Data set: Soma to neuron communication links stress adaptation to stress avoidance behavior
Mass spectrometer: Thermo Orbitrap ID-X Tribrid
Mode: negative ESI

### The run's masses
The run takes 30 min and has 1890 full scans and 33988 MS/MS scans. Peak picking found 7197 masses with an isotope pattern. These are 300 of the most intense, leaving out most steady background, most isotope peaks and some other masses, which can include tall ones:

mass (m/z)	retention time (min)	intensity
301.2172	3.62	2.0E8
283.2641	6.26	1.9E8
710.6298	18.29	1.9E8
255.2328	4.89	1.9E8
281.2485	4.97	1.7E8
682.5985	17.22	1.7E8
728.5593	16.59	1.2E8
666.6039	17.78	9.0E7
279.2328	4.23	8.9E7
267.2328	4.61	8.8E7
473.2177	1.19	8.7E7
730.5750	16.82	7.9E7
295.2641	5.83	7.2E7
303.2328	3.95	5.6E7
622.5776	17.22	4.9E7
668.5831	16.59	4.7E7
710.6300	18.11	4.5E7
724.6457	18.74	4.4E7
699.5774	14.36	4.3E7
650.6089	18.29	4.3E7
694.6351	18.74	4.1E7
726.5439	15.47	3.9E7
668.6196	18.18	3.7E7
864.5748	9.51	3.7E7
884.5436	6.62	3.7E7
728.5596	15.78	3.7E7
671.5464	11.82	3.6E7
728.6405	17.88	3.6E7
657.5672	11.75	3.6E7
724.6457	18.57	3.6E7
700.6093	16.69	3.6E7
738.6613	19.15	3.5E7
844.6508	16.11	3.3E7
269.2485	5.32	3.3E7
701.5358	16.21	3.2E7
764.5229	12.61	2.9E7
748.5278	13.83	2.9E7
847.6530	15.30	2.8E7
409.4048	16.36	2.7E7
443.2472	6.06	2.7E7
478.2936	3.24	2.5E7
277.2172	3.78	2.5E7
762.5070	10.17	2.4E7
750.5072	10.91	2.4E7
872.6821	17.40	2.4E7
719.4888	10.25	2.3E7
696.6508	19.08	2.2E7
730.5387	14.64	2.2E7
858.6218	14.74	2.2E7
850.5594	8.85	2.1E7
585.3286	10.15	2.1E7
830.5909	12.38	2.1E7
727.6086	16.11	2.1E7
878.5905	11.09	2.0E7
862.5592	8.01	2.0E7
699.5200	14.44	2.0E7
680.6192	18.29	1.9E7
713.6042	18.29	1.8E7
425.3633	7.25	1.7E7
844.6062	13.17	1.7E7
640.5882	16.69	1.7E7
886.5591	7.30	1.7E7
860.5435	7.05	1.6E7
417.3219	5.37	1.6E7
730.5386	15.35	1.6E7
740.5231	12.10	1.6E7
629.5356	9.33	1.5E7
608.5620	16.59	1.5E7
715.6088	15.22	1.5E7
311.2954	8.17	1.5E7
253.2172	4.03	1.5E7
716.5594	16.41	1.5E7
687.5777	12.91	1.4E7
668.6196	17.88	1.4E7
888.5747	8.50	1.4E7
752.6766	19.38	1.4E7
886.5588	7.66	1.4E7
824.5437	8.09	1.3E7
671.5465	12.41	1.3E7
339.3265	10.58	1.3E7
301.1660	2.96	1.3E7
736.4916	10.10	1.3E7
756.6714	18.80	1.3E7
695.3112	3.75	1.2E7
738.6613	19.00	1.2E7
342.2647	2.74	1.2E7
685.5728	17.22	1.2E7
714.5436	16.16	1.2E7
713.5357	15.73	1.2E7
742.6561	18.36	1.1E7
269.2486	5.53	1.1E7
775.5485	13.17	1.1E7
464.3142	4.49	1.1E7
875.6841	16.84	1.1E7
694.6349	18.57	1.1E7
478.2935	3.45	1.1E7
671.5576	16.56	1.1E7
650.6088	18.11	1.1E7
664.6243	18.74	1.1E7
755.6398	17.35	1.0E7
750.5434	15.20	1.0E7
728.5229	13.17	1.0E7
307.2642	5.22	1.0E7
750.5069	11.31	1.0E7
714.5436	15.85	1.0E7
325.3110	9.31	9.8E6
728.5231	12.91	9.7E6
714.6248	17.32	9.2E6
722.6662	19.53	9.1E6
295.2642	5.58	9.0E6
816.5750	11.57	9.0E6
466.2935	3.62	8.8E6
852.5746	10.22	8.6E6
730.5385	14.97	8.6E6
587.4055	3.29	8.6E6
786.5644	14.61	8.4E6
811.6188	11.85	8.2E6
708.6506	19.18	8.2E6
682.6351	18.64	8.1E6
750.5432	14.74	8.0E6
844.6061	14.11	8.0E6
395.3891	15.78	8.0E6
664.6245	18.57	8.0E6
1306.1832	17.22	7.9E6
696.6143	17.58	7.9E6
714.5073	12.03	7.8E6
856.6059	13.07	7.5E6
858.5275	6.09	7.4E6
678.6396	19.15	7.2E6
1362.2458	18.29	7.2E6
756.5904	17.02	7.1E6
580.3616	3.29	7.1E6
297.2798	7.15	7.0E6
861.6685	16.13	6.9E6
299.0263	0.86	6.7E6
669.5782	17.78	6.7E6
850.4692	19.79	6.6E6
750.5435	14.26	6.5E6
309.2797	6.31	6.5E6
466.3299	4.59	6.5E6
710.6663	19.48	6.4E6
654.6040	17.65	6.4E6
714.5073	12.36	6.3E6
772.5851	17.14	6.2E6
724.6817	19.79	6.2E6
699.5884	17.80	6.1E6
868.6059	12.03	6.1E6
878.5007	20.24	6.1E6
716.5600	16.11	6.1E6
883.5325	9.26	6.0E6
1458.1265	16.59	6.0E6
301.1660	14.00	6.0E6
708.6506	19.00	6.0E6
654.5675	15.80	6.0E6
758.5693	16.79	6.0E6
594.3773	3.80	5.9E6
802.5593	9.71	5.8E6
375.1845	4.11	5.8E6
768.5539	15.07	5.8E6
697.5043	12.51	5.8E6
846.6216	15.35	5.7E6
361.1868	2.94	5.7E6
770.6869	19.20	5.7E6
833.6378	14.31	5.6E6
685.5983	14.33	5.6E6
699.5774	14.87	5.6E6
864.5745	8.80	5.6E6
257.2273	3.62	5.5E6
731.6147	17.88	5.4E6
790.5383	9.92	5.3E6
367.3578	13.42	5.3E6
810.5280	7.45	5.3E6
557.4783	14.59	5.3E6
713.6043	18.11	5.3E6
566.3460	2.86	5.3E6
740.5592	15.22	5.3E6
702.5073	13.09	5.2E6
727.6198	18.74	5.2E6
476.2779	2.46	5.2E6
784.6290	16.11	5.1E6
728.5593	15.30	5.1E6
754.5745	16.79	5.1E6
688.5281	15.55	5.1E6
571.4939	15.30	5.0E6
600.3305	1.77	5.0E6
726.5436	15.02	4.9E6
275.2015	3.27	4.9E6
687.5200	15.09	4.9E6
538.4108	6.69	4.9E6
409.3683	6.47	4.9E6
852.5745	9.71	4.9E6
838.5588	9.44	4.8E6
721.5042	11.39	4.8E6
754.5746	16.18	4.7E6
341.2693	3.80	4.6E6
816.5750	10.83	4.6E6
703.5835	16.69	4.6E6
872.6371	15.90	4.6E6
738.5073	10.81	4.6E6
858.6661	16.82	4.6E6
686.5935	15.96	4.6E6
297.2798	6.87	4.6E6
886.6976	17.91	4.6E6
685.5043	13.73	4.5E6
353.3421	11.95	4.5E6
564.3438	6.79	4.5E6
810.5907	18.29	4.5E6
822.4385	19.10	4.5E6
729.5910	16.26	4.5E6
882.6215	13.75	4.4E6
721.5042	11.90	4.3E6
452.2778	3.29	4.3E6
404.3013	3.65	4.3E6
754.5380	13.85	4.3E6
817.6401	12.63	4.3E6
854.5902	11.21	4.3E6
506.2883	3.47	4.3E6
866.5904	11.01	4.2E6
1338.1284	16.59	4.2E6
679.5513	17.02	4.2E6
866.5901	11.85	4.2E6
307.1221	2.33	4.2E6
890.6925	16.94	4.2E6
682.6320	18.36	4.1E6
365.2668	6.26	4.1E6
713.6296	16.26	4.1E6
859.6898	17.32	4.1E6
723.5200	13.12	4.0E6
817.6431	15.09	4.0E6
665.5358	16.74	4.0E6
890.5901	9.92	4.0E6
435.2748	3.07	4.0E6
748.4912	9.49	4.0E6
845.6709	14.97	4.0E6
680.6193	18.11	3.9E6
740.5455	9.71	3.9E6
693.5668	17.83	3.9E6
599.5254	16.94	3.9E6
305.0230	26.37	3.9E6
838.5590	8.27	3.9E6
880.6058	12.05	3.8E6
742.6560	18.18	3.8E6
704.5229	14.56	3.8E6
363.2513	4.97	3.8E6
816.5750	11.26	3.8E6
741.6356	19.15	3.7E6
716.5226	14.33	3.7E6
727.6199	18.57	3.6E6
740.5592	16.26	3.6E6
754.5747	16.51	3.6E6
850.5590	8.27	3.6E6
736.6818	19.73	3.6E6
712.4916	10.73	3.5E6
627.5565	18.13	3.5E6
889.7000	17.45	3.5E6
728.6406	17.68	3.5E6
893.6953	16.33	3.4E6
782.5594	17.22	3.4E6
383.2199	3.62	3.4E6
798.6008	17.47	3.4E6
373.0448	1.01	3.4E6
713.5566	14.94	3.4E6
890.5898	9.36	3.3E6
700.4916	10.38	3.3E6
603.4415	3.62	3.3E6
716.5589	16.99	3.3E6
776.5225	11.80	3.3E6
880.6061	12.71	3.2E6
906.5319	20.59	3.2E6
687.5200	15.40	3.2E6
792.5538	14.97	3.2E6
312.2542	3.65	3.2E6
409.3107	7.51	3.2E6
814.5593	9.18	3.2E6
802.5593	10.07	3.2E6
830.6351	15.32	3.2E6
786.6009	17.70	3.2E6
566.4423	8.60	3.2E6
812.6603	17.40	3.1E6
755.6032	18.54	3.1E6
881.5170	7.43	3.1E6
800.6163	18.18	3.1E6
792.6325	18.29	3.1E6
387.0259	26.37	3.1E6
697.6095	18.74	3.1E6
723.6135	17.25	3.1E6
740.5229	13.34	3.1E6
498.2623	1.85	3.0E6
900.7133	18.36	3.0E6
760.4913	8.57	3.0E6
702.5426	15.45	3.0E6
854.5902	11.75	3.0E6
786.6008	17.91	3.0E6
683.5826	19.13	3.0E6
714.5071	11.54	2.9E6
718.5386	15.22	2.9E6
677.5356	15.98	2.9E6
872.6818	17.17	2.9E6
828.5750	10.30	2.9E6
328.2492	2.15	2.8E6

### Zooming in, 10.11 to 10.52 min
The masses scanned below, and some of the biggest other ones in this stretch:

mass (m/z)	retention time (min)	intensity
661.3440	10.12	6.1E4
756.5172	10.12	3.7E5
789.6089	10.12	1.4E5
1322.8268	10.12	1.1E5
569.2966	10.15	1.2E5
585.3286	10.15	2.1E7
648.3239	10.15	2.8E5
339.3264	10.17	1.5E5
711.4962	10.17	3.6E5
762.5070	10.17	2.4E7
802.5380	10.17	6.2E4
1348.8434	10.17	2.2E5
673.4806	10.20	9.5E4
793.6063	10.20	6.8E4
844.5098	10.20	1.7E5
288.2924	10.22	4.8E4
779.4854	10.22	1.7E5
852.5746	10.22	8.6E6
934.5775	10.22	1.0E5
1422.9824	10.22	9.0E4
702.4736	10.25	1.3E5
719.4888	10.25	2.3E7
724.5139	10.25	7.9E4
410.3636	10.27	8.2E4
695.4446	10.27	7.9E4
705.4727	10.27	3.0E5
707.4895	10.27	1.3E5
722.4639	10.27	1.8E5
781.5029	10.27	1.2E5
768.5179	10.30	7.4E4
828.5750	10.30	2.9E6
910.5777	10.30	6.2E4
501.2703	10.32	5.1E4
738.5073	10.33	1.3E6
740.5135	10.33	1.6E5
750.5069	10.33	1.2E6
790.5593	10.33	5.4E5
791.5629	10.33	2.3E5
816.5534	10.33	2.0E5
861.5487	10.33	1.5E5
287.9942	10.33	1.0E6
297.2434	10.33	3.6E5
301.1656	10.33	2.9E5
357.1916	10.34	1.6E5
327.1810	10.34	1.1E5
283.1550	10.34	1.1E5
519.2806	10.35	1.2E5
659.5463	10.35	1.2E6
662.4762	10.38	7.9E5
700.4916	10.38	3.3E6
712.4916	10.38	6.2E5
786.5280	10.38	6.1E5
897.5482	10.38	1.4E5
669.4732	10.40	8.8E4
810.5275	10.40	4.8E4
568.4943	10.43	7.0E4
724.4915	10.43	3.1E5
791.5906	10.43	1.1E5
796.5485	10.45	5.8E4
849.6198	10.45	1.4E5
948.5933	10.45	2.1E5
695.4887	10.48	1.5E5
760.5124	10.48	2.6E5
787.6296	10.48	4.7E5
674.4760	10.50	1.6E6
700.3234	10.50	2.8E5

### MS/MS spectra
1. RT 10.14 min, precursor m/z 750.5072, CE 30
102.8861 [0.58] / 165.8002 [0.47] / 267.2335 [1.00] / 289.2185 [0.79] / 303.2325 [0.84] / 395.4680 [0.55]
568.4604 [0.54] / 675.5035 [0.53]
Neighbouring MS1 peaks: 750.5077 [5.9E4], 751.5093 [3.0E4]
Best ion formula, uncertain: C42H73NO8P-.

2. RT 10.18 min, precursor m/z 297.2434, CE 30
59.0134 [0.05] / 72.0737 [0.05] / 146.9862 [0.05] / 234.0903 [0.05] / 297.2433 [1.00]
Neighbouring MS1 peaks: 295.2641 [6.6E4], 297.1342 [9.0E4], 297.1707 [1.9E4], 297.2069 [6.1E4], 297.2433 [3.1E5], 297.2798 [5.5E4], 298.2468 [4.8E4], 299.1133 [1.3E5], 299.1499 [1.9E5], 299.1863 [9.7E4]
Best ion formula, uncertain: C18H33O3-.

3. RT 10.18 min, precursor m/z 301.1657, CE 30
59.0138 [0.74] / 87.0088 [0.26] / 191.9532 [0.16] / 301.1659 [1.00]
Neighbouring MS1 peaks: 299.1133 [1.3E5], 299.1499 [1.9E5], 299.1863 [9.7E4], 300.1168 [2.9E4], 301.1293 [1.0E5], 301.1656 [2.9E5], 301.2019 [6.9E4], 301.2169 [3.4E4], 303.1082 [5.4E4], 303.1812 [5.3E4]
Best ion formula, uncertain: C15H25O6-. Confidence 0.63.
Assigned peaks:
  301.1659 C15H25O6- precursor
  87.0088 C3H3O3-
  59.0138 C2H3O2-

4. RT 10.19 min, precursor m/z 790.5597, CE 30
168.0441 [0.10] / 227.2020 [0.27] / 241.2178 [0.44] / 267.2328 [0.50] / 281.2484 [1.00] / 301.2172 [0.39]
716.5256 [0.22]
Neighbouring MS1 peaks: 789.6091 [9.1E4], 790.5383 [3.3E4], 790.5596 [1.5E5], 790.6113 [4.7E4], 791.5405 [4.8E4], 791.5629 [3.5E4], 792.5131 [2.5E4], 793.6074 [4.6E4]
phosphatidylcholine; PC 32:1; C40H78NO8P; [M+CH3COO]-.
Assigned peaks:
  301.2172 C20H29O2-
  281.2484 C18H33O2-
  267.2328 C17H31O2-
  241.2178 C15H29O2-
  227.2020 C14H27O2-
  168.0441 C4H11NO4P-

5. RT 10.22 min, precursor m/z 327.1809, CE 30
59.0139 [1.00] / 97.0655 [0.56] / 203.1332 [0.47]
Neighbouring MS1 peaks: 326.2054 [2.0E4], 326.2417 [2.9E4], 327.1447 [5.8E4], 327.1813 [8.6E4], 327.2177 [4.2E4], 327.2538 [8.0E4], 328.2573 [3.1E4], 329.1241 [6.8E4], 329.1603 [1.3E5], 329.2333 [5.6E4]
Composition C17H27O6-; not identified further. Confidence 0.91.
Assigned peaks:
  97.0655 C6H9O-
  59.0139 C2H3O2-

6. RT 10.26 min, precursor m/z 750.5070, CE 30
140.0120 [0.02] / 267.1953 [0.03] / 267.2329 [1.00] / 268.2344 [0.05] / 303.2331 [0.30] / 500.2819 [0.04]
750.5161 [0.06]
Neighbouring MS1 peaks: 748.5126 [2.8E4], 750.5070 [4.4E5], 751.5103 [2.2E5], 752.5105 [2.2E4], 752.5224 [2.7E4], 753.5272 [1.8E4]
phosphatidylethanolamine; PE 17:1_20:4; C42H74NO8P; [M-H]-.
Assigned peaks:
  750.5161 C42H73NO8P- precursor
  303.2331 C20H31O2-
  267.2329 C17H31O2-

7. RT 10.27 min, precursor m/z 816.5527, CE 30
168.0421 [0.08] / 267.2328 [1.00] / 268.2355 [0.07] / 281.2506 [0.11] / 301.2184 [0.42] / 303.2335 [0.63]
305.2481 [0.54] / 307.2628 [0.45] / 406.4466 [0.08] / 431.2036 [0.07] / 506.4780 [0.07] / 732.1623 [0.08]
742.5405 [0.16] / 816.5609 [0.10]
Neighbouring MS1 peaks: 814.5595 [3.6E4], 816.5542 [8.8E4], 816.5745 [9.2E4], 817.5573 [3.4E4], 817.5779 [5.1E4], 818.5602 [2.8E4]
Likely formula C47H80NO8P ([M-H]-, ion C47H79NO8P-). Confidence 0.95. Likely class: Glycerophospholipids.
Structure candidates for C47H80NO8P [M-H]-, most likely first:
  45% CCC=CCC=CCC=CCC=CCC=CCCCC(=O)OC(COC(=O)CCCCCCCCCC=CCC=CCCCCC)COP(=O)(O)OCCN(C)C
  55% none of these
Assigned peaks:
  816.5609 C47H79NO8P- precursor
  305.2481 C20H33O2-
  303.2335 C20H31O2-
  267.2328 C17H31O2-

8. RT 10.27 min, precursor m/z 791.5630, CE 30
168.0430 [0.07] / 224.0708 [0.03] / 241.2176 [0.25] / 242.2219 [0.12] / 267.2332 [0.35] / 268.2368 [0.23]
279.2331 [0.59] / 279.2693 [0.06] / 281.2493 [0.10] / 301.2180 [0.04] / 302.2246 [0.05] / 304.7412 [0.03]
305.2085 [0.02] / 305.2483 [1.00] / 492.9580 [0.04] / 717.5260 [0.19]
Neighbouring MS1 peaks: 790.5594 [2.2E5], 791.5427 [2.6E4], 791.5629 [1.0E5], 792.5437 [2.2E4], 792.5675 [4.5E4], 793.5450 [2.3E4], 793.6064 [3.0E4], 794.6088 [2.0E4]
Composition C42H81NO10P-; not identified further. Confidence 0.97. Likely class: Glycerophospholipids. The selected precursor is its M+1 isotope peak.

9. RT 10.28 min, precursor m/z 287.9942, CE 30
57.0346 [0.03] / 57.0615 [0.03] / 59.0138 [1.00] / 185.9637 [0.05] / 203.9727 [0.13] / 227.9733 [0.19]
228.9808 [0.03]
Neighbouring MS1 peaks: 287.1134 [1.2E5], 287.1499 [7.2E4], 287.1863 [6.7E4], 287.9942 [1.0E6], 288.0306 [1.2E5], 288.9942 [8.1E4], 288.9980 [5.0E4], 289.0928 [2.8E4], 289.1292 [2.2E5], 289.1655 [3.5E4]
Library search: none. Candidate ion formulas, none certain: C8H8N3O5P2-, score 0.61; C6H11NO8PS-, score 0.15. The first would be C8H9N3O5P2 as [M-H]-. If C8H8N3O5P2-: fragment formulas: 227.9733 C6H4N3O3P2-, 203.9727 C4H4N3O3P2-, 59.0138 C2H3O2-. Neutral losses: C2H4O2 to 227.9733.

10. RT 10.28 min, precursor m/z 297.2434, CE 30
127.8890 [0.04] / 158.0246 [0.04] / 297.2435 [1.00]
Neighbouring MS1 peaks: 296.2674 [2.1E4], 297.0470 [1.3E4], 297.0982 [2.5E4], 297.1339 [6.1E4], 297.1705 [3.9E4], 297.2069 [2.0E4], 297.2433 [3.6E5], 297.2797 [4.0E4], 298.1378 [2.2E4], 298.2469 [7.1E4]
Composition C18H33O3-; not identified further. This scan alone may not settle the call.

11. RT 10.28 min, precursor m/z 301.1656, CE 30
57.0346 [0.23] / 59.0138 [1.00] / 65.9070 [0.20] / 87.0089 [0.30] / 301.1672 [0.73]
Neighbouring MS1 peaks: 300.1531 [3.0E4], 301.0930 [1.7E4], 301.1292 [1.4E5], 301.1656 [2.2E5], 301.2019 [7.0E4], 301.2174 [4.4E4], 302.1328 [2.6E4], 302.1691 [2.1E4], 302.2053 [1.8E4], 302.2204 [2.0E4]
Composition C15H25O6-; not identified further. Confidence 0.99.
Assigned peaks:
  301.1672 C15H25O6- precursor
  87.0089 C3H3O3-
  59.0138 C2H3O2-
  57.0346 C3H5O-

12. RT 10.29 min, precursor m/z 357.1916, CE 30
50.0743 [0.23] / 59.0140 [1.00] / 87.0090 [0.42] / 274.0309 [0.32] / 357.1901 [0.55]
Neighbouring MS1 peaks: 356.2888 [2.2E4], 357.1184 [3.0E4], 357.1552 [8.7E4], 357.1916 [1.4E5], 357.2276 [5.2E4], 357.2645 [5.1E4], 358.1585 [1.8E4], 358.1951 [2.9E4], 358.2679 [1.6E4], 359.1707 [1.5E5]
Best ion formula, uncertain: C18H29O7-. Confidence 0.90. The spectrum may be mixed.
Assigned peaks:
  357.1901 C18H29O7- precursor
  87.0090 C3H3O3-
  59.0140 C2H3O2-

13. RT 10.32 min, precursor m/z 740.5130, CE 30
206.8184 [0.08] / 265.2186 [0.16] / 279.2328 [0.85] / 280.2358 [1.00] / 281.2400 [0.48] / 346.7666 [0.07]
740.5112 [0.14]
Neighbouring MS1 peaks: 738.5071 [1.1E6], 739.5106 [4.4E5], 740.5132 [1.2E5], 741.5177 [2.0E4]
Best ion formula, uncertain: C41H73NO8P-. Confidence 0.88. Likely class: Glycerophospholipids. The selected precursor is its M+2 isotope peak.

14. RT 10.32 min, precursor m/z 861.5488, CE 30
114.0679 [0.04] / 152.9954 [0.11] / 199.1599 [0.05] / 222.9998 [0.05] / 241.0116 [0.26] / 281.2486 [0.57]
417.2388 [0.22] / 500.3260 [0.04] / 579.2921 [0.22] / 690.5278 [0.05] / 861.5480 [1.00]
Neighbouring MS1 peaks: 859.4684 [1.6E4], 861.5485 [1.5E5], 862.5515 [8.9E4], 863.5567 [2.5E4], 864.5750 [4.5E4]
PI 18:1_18:1, C45H83O13P, [M-H]-; phosphatidylinositol by its class-specific fragments.
Assigned peaks:
  861.5480 C45H82O13P- precursor
  281.2486 C18H33O2-
  241.0116 C6H10O8P-
  152.9954 C3H6O5P-

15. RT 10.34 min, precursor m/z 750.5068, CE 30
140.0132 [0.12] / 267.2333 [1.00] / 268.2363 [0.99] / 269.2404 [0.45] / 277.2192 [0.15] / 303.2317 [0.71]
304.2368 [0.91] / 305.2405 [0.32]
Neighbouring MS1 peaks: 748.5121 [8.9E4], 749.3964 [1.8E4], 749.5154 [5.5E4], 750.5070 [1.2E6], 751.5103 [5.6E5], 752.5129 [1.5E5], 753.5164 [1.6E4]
The fragments point to phosphatidylethanolamine: PE 17:1_20:4, C42H74NO8P, [M-H]-.
Assigned peaks:
  267.2333 C17H31O2-

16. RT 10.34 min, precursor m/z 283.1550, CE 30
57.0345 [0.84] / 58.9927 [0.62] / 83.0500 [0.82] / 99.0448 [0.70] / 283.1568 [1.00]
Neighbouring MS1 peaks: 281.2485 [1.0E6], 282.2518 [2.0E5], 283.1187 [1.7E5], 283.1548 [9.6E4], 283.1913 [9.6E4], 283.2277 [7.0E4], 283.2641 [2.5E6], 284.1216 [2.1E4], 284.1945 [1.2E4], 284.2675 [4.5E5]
Composition C15H23O5-; not identified further. Confidence 0.96.
Assigned peaks:
  283.1568 C15H23O5- precursor
  99.0448 C5H7O2-
  83.0500 C5H7O-
  57.0345 C3H5O-

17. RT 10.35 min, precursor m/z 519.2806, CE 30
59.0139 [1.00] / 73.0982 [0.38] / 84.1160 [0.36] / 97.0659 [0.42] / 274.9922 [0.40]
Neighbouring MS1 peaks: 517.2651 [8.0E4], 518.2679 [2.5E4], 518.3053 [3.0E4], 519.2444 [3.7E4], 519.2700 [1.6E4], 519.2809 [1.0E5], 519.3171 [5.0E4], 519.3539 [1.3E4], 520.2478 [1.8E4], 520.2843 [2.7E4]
Composition C25H43O11-; not identified further. This scan alone may not settle the call. Confidence 0.91. The spectrum may be mixed.
Assigned peaks:
  97.0659 C6H9O-
  59.0139 C2H3O2-

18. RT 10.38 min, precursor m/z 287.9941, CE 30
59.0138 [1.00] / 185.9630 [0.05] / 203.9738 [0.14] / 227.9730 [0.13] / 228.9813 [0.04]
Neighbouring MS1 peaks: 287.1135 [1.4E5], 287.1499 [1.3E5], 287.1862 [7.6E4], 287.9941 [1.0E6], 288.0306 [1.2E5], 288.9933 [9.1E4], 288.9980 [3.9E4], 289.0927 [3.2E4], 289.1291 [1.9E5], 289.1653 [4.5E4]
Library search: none. Candidate ion formulas, none certain: C8H8N3O5P2-, score 0.63. The first would be C8H9N3O5P2 as [M-H]-. If C8H8N3O5P2-: peaks explained: 227.9730 C6H4N3O3P2-, 203.9738 C4H4N3O3P2-, 59.0138 C2H3O2-. Neutral losses: C2H4O2 to 227.9730.

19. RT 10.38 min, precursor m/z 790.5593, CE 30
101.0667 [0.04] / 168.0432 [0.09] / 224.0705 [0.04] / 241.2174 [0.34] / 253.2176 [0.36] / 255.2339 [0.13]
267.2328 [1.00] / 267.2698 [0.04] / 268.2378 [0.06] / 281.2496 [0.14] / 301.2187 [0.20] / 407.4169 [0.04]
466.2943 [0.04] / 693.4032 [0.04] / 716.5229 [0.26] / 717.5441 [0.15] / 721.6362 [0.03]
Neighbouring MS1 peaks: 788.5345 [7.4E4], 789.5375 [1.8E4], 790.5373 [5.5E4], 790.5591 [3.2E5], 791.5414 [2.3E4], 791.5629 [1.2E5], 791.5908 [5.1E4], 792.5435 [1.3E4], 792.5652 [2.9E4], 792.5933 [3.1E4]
[M+CH3COO]- of PC 32:1, C40H78NO8P (rule-based lipid annotation).
Assigned peaks:
  717.5441 C40H78O8P- (C2H3NO2 lost)
  716.5229 C39H75NO8P- (C3H6O2 lost)
  466.2943 C22H45NO7P-
  267.2698 C18H35O-
  267.2328 C17H31O2-
  253.2176 C16H29O2-
  241.2174 C15H29O2-
  168.0432 C4H11NO4P-

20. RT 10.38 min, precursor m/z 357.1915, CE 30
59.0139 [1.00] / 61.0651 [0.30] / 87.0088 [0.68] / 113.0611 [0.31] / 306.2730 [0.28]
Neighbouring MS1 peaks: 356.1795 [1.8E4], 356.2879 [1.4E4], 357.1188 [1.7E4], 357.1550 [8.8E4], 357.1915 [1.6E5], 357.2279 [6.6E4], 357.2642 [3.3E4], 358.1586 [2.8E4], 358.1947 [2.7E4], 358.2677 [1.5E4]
Composition C18H29O7-; not identified further. Confidence 0.98.
Assigned peaks:
  113.0611 C6H9O2-
  87.0088 C3H3O3-
  61.0651 C3H9O-
  59.0139 C2H3O2-

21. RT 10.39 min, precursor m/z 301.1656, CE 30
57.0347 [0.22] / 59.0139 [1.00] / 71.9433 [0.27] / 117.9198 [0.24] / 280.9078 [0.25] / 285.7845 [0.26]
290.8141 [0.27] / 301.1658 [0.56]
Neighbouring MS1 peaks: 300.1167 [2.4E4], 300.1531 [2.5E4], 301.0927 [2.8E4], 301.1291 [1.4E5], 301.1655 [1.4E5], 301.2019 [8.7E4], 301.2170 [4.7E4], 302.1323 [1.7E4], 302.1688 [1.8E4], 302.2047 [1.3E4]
Best ion formula, uncertain: C15H25O6-. The spectrum may be mixed.

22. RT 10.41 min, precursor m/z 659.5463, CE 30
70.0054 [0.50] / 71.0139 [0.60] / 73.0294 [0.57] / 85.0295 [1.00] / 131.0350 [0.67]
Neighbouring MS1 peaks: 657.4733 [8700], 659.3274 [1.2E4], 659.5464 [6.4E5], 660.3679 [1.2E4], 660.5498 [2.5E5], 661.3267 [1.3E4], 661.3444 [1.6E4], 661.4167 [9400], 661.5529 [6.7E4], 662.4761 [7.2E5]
Best ion formula, uncertain: C38H75O8-. Confidence 0.64.
Assigned peaks:
  131.0350 C5H7O4-
  85.0295 C4H5O2-
  73.0294 C3H5O2-
  71.0139 C3H3O2-

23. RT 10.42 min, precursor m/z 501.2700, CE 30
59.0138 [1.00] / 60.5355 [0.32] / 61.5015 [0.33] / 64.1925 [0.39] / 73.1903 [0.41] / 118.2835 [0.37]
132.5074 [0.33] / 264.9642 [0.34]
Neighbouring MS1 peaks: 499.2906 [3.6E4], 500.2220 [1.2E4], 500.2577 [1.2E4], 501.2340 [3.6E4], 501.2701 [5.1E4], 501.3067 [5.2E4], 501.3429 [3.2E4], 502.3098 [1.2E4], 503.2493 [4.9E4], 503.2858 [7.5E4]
Best ion formula, uncertain: C25H41O10-. Another ion of the same compound would help confirm this. Some main peaks are unassigned, so the spectrum may be mixed. The spectrum may be mixed.

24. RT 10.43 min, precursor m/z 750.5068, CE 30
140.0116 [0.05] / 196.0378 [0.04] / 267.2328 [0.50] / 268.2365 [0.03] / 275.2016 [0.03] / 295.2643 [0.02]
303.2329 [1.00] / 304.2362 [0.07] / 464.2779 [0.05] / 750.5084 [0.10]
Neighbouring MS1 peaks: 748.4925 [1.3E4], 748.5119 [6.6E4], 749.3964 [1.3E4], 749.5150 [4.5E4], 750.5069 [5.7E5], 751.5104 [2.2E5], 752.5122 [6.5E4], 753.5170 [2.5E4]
The fragments point to phosphatidylethanolamine: PE 17:1_20:4, C42H74NO8P, [M-H]-.
Assigned peaks:
  750.5084 C42H73NO8P- precursor
  464.2779 C22H43NO7P-
  303.2329 C20H31O2-
  267.2328 C17H31O2-
  140.0116 C2H7NO4P-

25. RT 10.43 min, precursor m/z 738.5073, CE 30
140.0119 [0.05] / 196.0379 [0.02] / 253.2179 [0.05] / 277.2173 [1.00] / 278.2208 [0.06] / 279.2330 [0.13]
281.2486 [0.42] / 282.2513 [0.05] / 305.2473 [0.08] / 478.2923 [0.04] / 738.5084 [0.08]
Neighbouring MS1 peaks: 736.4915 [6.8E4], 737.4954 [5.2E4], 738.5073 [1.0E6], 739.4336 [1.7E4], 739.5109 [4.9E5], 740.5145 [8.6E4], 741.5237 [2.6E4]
[M-H]- of PE 18:1_18:3, C41H74NO8P (rule-based lipid annotation).
Assigned peaks:
  738.5084 C41H73NO8P- precursor
  281.2486 C18H33O2-
  279.2330 C18H31O2-
  277.2173 C18H29O2-
  253.2179 C16H29O2-
  140.0119 C2H7NO4P-

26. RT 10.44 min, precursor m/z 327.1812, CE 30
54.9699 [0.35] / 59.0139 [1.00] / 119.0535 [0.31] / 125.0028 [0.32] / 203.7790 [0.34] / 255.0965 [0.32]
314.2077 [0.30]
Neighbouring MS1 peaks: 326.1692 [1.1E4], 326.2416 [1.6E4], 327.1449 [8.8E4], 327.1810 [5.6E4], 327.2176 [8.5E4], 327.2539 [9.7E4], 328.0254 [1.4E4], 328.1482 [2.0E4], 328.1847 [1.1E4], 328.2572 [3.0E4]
Best ion formula, uncertain: C17H27O6-. This scan alone may not settle the call. The spectrum may be mixed.

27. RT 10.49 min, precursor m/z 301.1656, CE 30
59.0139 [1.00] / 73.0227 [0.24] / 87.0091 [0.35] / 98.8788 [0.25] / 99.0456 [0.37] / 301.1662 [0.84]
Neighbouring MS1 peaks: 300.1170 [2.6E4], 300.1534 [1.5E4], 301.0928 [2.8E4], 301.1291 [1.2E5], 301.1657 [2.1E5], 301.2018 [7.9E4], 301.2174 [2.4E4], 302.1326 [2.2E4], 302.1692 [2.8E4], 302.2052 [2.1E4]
Composition C15H25O6-; not identified further. Confidence 0.96.
Assigned peaks:
  301.1662 C15H25O6- precursor
  99.0456 C5H7O2-
  87.0091 C3H3O3-
  59.0139 C2H3O2-

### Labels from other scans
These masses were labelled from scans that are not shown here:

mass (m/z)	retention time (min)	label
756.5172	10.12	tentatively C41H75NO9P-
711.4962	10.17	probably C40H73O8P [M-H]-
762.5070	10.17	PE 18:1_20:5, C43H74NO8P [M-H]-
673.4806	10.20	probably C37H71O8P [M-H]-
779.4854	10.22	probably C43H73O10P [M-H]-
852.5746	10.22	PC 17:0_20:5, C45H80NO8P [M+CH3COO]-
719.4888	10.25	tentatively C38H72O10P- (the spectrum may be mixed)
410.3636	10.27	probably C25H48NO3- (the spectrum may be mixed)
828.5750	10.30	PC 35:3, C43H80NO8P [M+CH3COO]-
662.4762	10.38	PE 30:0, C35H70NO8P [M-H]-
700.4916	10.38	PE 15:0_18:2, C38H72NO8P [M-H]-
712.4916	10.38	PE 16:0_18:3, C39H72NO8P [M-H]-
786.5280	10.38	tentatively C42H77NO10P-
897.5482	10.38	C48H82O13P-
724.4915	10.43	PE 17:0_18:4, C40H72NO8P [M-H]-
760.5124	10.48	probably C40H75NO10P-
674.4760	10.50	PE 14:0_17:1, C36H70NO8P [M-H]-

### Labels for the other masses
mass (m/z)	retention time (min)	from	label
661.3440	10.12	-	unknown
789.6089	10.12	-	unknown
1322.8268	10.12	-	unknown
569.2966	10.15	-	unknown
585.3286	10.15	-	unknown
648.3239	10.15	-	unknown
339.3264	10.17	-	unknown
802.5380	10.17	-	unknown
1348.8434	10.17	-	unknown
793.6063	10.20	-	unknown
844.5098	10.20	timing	probably [M-H+CH3COONa]- of the molecule that gives 762.5070 (PE 18:1_20:5)
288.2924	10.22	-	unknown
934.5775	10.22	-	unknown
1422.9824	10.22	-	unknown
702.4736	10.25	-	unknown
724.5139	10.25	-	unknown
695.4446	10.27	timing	probably [M+Cl]- of the molecule that gives 719.4888 (tentatively C36H69O8P)
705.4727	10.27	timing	probably [M+HCOO]- of the molecule that gives 719.4888 (tentatively C36H69O8P)
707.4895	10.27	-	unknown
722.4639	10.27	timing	probably [M+NO3]- of the molecule that gives 719.4888 (tentatively C36H69O8P)
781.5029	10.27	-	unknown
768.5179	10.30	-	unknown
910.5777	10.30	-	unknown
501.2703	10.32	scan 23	tentatively C25H41O10- (the spectrum may be mixed)
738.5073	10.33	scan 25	PE 18:1_18:3, C41H74NO8P [M-H]-
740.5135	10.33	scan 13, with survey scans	probably an isotope peak of 738.5073
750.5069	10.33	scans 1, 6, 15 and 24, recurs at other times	PE 17:1_20:4, C42H74NO8P [M-H]- (perhaps background, or a peak's tail)
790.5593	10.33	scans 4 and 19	PC 32:1, C40H78NO8P [M+CH3COO]-
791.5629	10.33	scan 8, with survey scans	probably an isotope peak of 790.5593
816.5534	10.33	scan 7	probably C47H80NO8P [M-H]-
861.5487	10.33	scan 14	PI 18:1_18:1, C45H83O13P [M-H]-
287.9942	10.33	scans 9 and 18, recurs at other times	unknown (perhaps background, or a peak's tail)
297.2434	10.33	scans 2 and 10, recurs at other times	tentatively C18H33O3- (perhaps background, or a peak's tail)
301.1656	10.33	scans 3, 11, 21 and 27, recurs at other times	tentatively C15H25O6- (perhaps background, or a peak's tail)
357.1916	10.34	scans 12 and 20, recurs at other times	tentatively C18H29O7- (the spectrum may be mixed) (perhaps background, or a peak's tail)
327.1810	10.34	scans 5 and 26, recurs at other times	C17H27O6- (perhaps background, or a peak's tail)
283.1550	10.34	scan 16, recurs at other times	C15H23O5- (perhaps background, or a peak's tail)
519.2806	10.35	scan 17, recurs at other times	probably C25H43O11- (the spectrum may be mixed) (perhaps background, or a peak's tail)
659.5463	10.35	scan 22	tentatively C38H75O8-
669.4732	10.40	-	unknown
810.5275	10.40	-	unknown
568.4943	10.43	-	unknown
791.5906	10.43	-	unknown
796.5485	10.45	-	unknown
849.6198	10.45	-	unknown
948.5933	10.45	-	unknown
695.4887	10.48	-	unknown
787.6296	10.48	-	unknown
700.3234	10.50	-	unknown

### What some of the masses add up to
- At 10.17 min, 2 masses probably come from one molecule, PE 18:1_20:5 (C43H74NO8P): 762.5070 [M-H]- and 844.5098 [M-H+CH3COONa]-.
- At 10.25 min, 4 masses probably come from one molecule, C36H69O8P: 719.4888 [M+CH3COO]-, 705.4727 [M+HCOO]-, 695.4446 [M+Cl]- and 722.4639 [M+NO3]-.